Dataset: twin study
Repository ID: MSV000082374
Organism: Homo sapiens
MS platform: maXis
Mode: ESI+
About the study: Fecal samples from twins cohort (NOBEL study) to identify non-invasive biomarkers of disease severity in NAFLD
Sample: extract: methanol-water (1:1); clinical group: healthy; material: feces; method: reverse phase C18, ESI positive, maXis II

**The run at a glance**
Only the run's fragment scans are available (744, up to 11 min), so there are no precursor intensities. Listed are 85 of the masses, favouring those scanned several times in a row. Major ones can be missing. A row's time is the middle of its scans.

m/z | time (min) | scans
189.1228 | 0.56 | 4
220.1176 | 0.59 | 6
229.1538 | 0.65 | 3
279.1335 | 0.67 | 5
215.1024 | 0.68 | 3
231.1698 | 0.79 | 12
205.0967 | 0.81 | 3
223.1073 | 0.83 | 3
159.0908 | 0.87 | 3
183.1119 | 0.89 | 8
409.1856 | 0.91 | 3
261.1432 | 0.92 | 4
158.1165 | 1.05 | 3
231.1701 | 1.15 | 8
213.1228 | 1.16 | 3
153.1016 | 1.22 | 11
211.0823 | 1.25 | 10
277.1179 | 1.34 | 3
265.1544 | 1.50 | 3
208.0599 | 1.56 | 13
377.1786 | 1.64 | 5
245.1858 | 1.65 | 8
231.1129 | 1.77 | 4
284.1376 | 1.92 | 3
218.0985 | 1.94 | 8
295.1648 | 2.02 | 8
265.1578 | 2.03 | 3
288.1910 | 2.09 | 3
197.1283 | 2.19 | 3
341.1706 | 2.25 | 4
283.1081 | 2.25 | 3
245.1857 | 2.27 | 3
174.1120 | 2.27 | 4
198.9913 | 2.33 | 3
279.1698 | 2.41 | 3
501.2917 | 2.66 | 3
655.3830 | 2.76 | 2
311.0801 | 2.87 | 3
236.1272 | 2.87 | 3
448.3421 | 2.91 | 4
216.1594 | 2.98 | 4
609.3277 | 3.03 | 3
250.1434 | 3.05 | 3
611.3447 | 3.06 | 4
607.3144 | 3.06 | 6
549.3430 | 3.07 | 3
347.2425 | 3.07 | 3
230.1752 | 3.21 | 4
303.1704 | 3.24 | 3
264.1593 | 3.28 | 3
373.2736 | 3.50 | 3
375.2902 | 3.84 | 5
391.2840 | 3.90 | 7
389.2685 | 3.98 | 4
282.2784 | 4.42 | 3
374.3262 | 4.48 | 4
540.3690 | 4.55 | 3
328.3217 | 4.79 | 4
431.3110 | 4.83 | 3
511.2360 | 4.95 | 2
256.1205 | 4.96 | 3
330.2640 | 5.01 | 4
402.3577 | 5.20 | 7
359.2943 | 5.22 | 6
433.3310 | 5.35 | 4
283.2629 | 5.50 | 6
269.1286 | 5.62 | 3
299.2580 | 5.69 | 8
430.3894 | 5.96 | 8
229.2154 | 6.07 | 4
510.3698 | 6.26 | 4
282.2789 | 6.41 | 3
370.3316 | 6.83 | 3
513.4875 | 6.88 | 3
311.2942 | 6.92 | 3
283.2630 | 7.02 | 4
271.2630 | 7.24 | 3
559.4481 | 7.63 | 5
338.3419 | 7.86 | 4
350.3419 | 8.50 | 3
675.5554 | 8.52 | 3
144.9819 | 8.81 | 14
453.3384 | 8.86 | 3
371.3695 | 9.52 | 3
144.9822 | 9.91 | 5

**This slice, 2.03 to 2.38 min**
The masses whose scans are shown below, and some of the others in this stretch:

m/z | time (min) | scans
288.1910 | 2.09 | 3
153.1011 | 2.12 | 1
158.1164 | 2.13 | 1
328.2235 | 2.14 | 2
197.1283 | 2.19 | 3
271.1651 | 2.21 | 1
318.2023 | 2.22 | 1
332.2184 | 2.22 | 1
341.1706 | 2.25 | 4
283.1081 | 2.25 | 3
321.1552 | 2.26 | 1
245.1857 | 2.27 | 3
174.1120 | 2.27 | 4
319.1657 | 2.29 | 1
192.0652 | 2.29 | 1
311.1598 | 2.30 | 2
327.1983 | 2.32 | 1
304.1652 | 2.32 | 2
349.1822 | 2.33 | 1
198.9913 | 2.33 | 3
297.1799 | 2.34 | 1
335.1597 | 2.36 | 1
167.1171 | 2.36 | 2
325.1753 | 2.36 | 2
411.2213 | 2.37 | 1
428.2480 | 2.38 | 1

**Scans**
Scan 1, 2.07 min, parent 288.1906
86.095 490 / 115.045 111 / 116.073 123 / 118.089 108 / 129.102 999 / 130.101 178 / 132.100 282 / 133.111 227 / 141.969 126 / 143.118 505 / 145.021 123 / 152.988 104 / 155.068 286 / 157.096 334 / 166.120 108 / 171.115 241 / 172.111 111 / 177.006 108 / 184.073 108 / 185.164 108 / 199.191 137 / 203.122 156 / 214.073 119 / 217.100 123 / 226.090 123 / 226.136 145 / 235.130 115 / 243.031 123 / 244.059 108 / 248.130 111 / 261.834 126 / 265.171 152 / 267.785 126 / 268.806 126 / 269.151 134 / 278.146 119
Tentative composition C13H26N3O4+. This scan alone may not settle the call.

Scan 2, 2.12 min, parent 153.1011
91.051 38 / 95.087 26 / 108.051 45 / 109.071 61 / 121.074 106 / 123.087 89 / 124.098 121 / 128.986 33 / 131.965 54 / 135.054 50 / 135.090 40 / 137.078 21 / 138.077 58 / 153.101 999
Neutral losses: H2O to 135.090, CH4O to 121.074.

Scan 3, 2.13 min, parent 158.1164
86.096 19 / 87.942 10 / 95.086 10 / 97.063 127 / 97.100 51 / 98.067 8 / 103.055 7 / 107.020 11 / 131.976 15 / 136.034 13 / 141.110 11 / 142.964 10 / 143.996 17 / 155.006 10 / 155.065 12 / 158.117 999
C8H16NO2+; most likely C8H15NO2 as [M+H]+. No structure assigned. This scan alone may not settle the call. Estimated probability 0.88.
Fragment ions:
158.117 C8H16NO2+ precursor
97.100 C7H13+ loss of CH3NO2
97.063 C6H9O+ loss of C2H7NO
95.086 C7H11+ loss of CH5NO2
86.096 C5H12N+ loss of C3H4O2

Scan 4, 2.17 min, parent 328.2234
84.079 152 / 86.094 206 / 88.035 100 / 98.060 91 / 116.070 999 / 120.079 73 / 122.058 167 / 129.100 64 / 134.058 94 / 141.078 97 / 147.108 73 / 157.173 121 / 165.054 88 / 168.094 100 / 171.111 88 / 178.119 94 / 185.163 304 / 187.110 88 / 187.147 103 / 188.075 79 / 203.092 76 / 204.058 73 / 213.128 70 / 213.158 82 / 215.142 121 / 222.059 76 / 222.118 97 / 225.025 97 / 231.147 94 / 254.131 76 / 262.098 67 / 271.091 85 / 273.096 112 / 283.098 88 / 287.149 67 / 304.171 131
C16H30N3O4+; most likely C16H29N3O4 as [M+H]+. No structure assigned. This scan alone may not settle the call. Estimated probability 0.74.
Fragment ions:
231.147 C14H19N2O+
215.142 C15H19O+
213.158 C11H21N2O2+
187.147 C14H19+
187.110 C13H15O+
185.163 C10H21N2O+
171.111 C8H15N2O2+
165.054 C9H9O3+
134.058 C8H8NO+
122.058 C7H8NO+
120.079 C8H10N+
116.070 C5H10NO2+
98.060 C5H8NO+
84.079 C5H10N+
Structure candidates for C16H29N3O4 [M+H]+, most likely first:
Ile-Val-Pro, CCC(C)C(N)C(=O)NC(C(=O)N1CCCC1C(=O)O)C(C)C (0.13)
Val-Leu-Pro, CC(C)CC(NC(=O)C(N)C(C)C)C(=O)N1CCCC1C(=O)O (0.13)
Leu-Val-Pro, CC(C)CC(N)C(=O)NC(C(=O)N1CCCC1C(=O)O)C(C)C (0.12)
Val-Ile-Pro, CCC(C)C(NC(=O)C(N)C(C)C)C(=O)N1CCCC1C(=O)O (0.11)
none of these (0.51)

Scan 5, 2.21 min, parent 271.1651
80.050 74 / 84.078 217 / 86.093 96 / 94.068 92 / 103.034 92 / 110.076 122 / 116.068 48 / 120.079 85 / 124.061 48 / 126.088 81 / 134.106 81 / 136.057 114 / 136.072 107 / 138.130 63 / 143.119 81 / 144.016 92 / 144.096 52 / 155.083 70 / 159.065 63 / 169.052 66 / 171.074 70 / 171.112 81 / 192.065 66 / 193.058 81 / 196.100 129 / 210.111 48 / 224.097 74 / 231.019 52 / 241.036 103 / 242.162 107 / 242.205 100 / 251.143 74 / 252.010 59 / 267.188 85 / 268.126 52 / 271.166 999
Tentative composition C13H23N2O4+. This ion alone may not settle the call.

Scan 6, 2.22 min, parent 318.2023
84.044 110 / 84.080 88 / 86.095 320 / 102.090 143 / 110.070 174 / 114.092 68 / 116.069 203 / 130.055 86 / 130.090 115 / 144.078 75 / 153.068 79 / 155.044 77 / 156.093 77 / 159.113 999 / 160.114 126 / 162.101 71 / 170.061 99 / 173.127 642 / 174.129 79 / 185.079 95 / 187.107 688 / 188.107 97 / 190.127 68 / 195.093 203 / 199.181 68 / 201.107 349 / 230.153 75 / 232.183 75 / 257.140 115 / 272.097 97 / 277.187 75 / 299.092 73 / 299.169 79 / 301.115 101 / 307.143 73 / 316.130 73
C14H28N3O5+; most likely C14H27N3O5 as [M+H]+. No structure assigned. This scan alone may not settle the call. Estimated probability 0.74.
Fragment ions:
199.181 C11H23N2O+
187.107 C8H15N2O3+
185.079 C9H13O4+
173.127 C8H17N2O2+
162.101 C9H12N3+
159.113 C7H15N2O2+
155.044 C6H7N2O3+
153.068 C12H9+
116.069 C5H10NO2+
114.092 C6H12NO+
110.070 C5H8N3+
102.090 C5H12NO+
86.095 C5H12N+
84.080 C5H10N+
84.044 C4H6NO+
Structure candidates for C14H27N3O5 [M+H]+, most likely first:
Ser-Val-Ile, CCC(C)C(NC(=O)C(NC(=O)C(N)CO)C(C)C)C(=O)O (0.16)
Ser-Ile-Val, CCC(C)C(NC(=O)C(N)CO)C(=O)NC(C(=O)O)C(C)C (0.09)
Ser-Leu-Val, CC(C)CC(NC(=O)C(N)CO)C(=O)NC(C(=O)O)C(C)C (0.08)
Ser-Val-Leu, CC(C)CC(NC(=O)C(NC(=O)C(N)CO)C(C)C)C(=O)O (0.06)
Leu-Ser-Val, CC(C)CC(N)C(=O)NC(CO)C(=O)NC(C(=O)O)C(C)C (0.06)
none of these (0.55)

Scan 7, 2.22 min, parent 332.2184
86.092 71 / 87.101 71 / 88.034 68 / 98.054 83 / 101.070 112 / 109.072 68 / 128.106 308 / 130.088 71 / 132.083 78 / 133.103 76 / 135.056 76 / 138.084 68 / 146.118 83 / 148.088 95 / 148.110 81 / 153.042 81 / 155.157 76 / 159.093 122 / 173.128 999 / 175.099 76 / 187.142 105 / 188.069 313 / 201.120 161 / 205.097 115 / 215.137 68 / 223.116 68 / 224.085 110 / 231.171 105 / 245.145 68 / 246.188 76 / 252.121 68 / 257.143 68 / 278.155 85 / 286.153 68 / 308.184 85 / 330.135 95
Ion formula C15H30N3O5+; adduct and structure open. This scan alone may not settle the call. Estimated probability 0.96.
Fragment ions:
231.171 C11H23N2O3+
215.137 C10H19N2O3+
187.142 C9H19N2O2+
173.128 C8H17N2O2+
148.110 C10H14N+
146.118 C7H16NO2+
135.056 C7H7N2O+
128.106 C7H14NO+
101.070 C4H9N2O+
Structure candidates for C15H29N3O5 [M+H]+, most likely first:
Ser-Leu-Leu, CC(C)CC(NC(=O)C(CC(C)C)NC(=O)C(N)CO)C(=O)O (0.13)
Thr-Val-Ile, CCC(C)C(NC(=O)C(NC(=O)C(N)C(C)O)C(C)C)C(=O)O (0.13)
Ser-Ile-Ile, CCC(C)C(NC(=O)C(NC(=O)C(N)CO)C(C)CC)C(=O)O (0.13)
Thr-Val-Leu, CC(C)CC(NC(=O)C(NC(=O)C(N)C(C)O)C(C)C)C(=O)O (0.05)
Ser-Leu-Ile, CCC(C)C(NC(=O)C(CC(C)C)NC(=O)C(N)CO)C(=O)O (0.05)
none of these (0.51)

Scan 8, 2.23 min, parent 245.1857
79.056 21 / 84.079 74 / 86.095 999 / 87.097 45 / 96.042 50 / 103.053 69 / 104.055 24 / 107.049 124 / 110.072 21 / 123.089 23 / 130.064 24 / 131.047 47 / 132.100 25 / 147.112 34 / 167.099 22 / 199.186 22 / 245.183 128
C12H25N2O3+; most likely C12H24N2O3 as [M+H]+. No structure assigned. Estimated probability 0.91. Likely class: Carboxylic acids and derivatives.
Fragment ions:
245.183 C12H25N2O3+ precursor
131.047 C9H7O+
107.049 C7H7O+
103.053 C8H7+
86.095 C5H12N+
84.079 C5H10N+

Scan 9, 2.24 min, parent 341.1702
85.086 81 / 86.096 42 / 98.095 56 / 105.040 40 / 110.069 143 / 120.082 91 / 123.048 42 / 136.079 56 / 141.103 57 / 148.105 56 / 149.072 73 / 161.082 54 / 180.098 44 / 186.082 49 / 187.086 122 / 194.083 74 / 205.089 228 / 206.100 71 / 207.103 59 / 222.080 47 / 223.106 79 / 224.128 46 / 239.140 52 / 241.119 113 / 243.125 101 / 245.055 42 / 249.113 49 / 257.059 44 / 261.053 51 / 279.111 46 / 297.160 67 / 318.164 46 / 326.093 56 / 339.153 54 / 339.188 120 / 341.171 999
Low-mass fragments fit 98.095 C6H12N+, 86.096 C5H12N+. Often a marker: 86.096 (leucine or isoleucine immonium); isomers are possible.

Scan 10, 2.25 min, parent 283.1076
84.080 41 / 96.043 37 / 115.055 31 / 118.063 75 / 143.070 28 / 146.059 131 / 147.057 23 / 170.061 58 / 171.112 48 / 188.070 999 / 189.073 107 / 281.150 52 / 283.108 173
Ion formula C16H15N2O3+; adduct and structure open. This scan alone may not settle the call. Estimated probability 0.92.
Fragment ions:
283.108 C16H15N2O3+ precursor
188.070 C11H10NO2+ loss of C5H5NO
146.059 C9H8NO+
118.063 C8H8N+
Structure candidates for C16H15N2O3 [M]+, most likely first:
O=C(O)C(Cc1c[nH]c2ccccc12)[n+]1cccc(O)c1 (in silico) (0.18)
none of these (0.82)

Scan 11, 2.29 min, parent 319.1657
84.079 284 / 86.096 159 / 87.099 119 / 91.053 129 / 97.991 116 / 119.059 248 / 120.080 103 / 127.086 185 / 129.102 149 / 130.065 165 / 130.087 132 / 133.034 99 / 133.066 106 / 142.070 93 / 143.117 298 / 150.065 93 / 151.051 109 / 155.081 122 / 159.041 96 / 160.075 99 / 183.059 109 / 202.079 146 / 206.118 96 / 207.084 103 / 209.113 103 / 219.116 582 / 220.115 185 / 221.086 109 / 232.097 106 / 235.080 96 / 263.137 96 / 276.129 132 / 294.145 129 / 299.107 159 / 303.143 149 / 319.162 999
Tentative composition C17H23N2O4+. This ion alone may not settle the call.

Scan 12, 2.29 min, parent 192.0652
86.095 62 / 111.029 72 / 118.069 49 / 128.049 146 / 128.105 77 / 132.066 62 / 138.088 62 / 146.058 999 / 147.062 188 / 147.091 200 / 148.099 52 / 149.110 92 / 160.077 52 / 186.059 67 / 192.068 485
C10H10NO3+; most likely C10H9NO3 as [M+H]+. No structure assigned. This scan alone may not settle the call. Estimated probability 0.80.
Fragment ions:
146.058 C9H8NO+ loss of CH2O2
128.049 C9H6N+ loss of CH2O2 + H2O
Structure candidates for C10H9NO3 [M+H]+, most likely first:
(2-oxo-2,3-dihydro-1H-indol-3-yl)acetic acid, O=C(O)CC1C(O)=Nc2ccccc21 (0.20)
2-(3-hydroxy-2H-isoindol-1-yl)acetic acid, O=C(O)Cc1[nH]c(O)c2ccccc12 (0.04)
none of these (0.76)

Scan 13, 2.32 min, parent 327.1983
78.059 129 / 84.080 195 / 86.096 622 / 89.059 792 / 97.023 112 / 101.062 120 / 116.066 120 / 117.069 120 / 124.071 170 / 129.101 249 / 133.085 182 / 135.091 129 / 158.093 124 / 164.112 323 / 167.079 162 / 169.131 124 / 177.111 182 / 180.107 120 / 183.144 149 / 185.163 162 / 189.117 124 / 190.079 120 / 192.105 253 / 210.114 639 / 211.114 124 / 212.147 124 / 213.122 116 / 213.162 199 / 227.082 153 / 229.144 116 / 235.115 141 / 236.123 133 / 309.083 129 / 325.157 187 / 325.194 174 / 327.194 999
Low-mass fragments fit 117.069 C9H9+, 89.059 C4H9O2+, 86.096 C5H12N+, 84.080 C5H10N+. Often a marker: 89.059 (polyethylene glycol unit), 86.096 (leucine or isoleucine immonium), 84.080 (lysine or pipecolate immonium); isomers are possible.

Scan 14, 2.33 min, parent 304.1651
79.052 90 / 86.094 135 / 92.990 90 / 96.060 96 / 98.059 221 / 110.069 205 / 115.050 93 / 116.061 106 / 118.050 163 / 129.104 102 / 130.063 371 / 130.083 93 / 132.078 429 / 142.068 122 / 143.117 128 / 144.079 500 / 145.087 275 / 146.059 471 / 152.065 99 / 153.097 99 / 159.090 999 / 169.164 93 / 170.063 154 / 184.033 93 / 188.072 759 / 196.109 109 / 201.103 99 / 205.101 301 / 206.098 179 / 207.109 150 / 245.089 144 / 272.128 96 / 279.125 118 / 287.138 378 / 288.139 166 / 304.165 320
Likely Val-trp, CC(C)C(N)C(=O)NC(Cc1c[nH]c2ccccc12)C(=O)O or a close isomer (C16H21N3O3, [M+H]+). Estimated probability 0.76. Likely class: Carboxylic acids and derivatives.
Fragment ions:
304.165 C16H22N3O3+ precursor
287.138 C16H19N2O3+ loss of NH3
245.089 C13H13N2O3+ loss of C3H9N
196.109 C14H14N+
159.090 C10H11N2+
146.059 C9H8NO+
145.087 C7H13O3+
144.079 C10H10N+
143.117 C7H15N2O+
130.063 C9H8N+
118.050 C4H8NO3+
115.050 C4H7N2O2+
98.059 C5H8NO+
79.052 C6H7+
Structure candidates for C16H21N3O3 [M+H]+, most likely first:
Val-trp, CC(C)C(N)C(=O)NC(Cc1c[nH]c2ccccc12)C(=O)O (0.23)
2-(2-aminopentanoylamino)-3-(1H-indol-3-yl)propanoic acid, CCCC(N)C(=O)NC(Cc1c[nH]c2ccccc12)C(=O)O (0.19)
tryptophylvaline, CC(C)C(NC(=O)C(N)Cc1c[nH]c2ccccc12)C(=O)O (0.08)
none of these (0.50)

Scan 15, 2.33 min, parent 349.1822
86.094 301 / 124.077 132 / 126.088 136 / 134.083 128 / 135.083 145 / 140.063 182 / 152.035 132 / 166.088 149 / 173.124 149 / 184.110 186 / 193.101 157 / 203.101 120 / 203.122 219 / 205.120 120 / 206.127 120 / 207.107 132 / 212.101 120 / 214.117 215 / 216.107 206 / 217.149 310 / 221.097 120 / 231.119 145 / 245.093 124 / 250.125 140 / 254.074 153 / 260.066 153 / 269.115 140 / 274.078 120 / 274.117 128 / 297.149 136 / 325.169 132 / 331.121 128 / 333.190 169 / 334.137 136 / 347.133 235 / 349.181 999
Tentative composition C14H30NaO8+. This ion alone may not settle the call. Much of the strong signal is not assigned to this ion.

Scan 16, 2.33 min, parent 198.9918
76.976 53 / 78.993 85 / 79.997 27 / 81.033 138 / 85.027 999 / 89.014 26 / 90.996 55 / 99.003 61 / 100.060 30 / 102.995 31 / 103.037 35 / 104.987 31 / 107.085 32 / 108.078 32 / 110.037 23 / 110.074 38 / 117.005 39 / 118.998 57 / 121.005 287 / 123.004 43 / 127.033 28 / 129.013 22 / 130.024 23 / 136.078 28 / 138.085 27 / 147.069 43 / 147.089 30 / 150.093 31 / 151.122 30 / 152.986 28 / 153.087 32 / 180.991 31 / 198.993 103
Tentative composition C6H9Cl2O3+. This scan alone may not settle the call. Estimated probability 0.79.
Fragment ions:
198.993 C6H9Cl2O3+ precursor
121.005 C4H6ClO2+ loss of C2H3ClO
85.027 C4H5O2+
81.033 C5H5O+
78.993 C2H4ClO+

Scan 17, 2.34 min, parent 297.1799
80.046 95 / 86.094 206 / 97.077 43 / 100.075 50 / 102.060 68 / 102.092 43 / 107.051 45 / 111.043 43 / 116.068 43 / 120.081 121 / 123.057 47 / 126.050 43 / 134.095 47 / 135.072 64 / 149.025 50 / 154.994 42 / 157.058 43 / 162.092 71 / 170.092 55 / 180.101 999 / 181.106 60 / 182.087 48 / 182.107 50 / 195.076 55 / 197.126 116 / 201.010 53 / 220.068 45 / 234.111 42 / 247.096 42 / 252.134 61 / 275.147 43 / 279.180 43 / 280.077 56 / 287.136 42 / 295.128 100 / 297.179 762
Tentative composition C15H25N2O4+. This ion alone may not settle the call. Estimated probability 0.73.
Fragment ions:
297.179 C15H25N2O4+ precursor
234.111 C13H16NO3+
197.126 C10H17N2O2+
195.076 C9H11N2O3+
180.101 C10H14NO2+
134.095 C9H12N+
120.081 C8H10N+
116.068 C5H10NO2+
111.043 C6H7O2+
102.092 C5H12NO+
100.075 C5H10NO+

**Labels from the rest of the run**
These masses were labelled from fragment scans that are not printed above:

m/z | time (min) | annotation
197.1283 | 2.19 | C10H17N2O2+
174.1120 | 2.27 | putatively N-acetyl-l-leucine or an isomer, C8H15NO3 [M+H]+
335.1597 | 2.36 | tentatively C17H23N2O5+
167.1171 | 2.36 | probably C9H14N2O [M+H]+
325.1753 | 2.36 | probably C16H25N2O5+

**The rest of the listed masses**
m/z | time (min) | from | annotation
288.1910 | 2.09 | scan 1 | tentatively C13H26N3O4+
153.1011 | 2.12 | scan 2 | unknown
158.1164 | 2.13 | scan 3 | probably C8H15NO2 [M+H]+
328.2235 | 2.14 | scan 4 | probably C16H29N3O4 [M+H]+
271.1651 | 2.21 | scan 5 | tentatively C13H23N2O4+
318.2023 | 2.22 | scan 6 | probably C14H27N3O5 [M+H]+
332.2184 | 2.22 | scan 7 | probably C15H30N3O5+
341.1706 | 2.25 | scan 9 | unknown
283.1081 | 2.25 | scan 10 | probably C16H15N2O3+
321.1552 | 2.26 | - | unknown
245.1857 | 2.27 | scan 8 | probably C12H24N2O3 [M+H]+
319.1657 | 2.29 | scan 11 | tentatively C17H23N2O4+
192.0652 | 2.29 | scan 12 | probably C10H9NO3 [M+H]+
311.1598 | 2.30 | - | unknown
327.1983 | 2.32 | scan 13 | unknown
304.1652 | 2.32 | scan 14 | likely Val-trp or an isomer, C16H21N3O3 [M+H]+
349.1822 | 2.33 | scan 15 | tentatively C14H30NaO8+ (the spectrum may be mixed)
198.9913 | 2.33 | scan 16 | tentatively C6H9Cl2O3+
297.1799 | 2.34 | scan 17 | tentatively C15H25N2O4+
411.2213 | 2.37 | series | probably a PEG-type polymer or detergent, one of a series 44.026 Da apart in neutral mass
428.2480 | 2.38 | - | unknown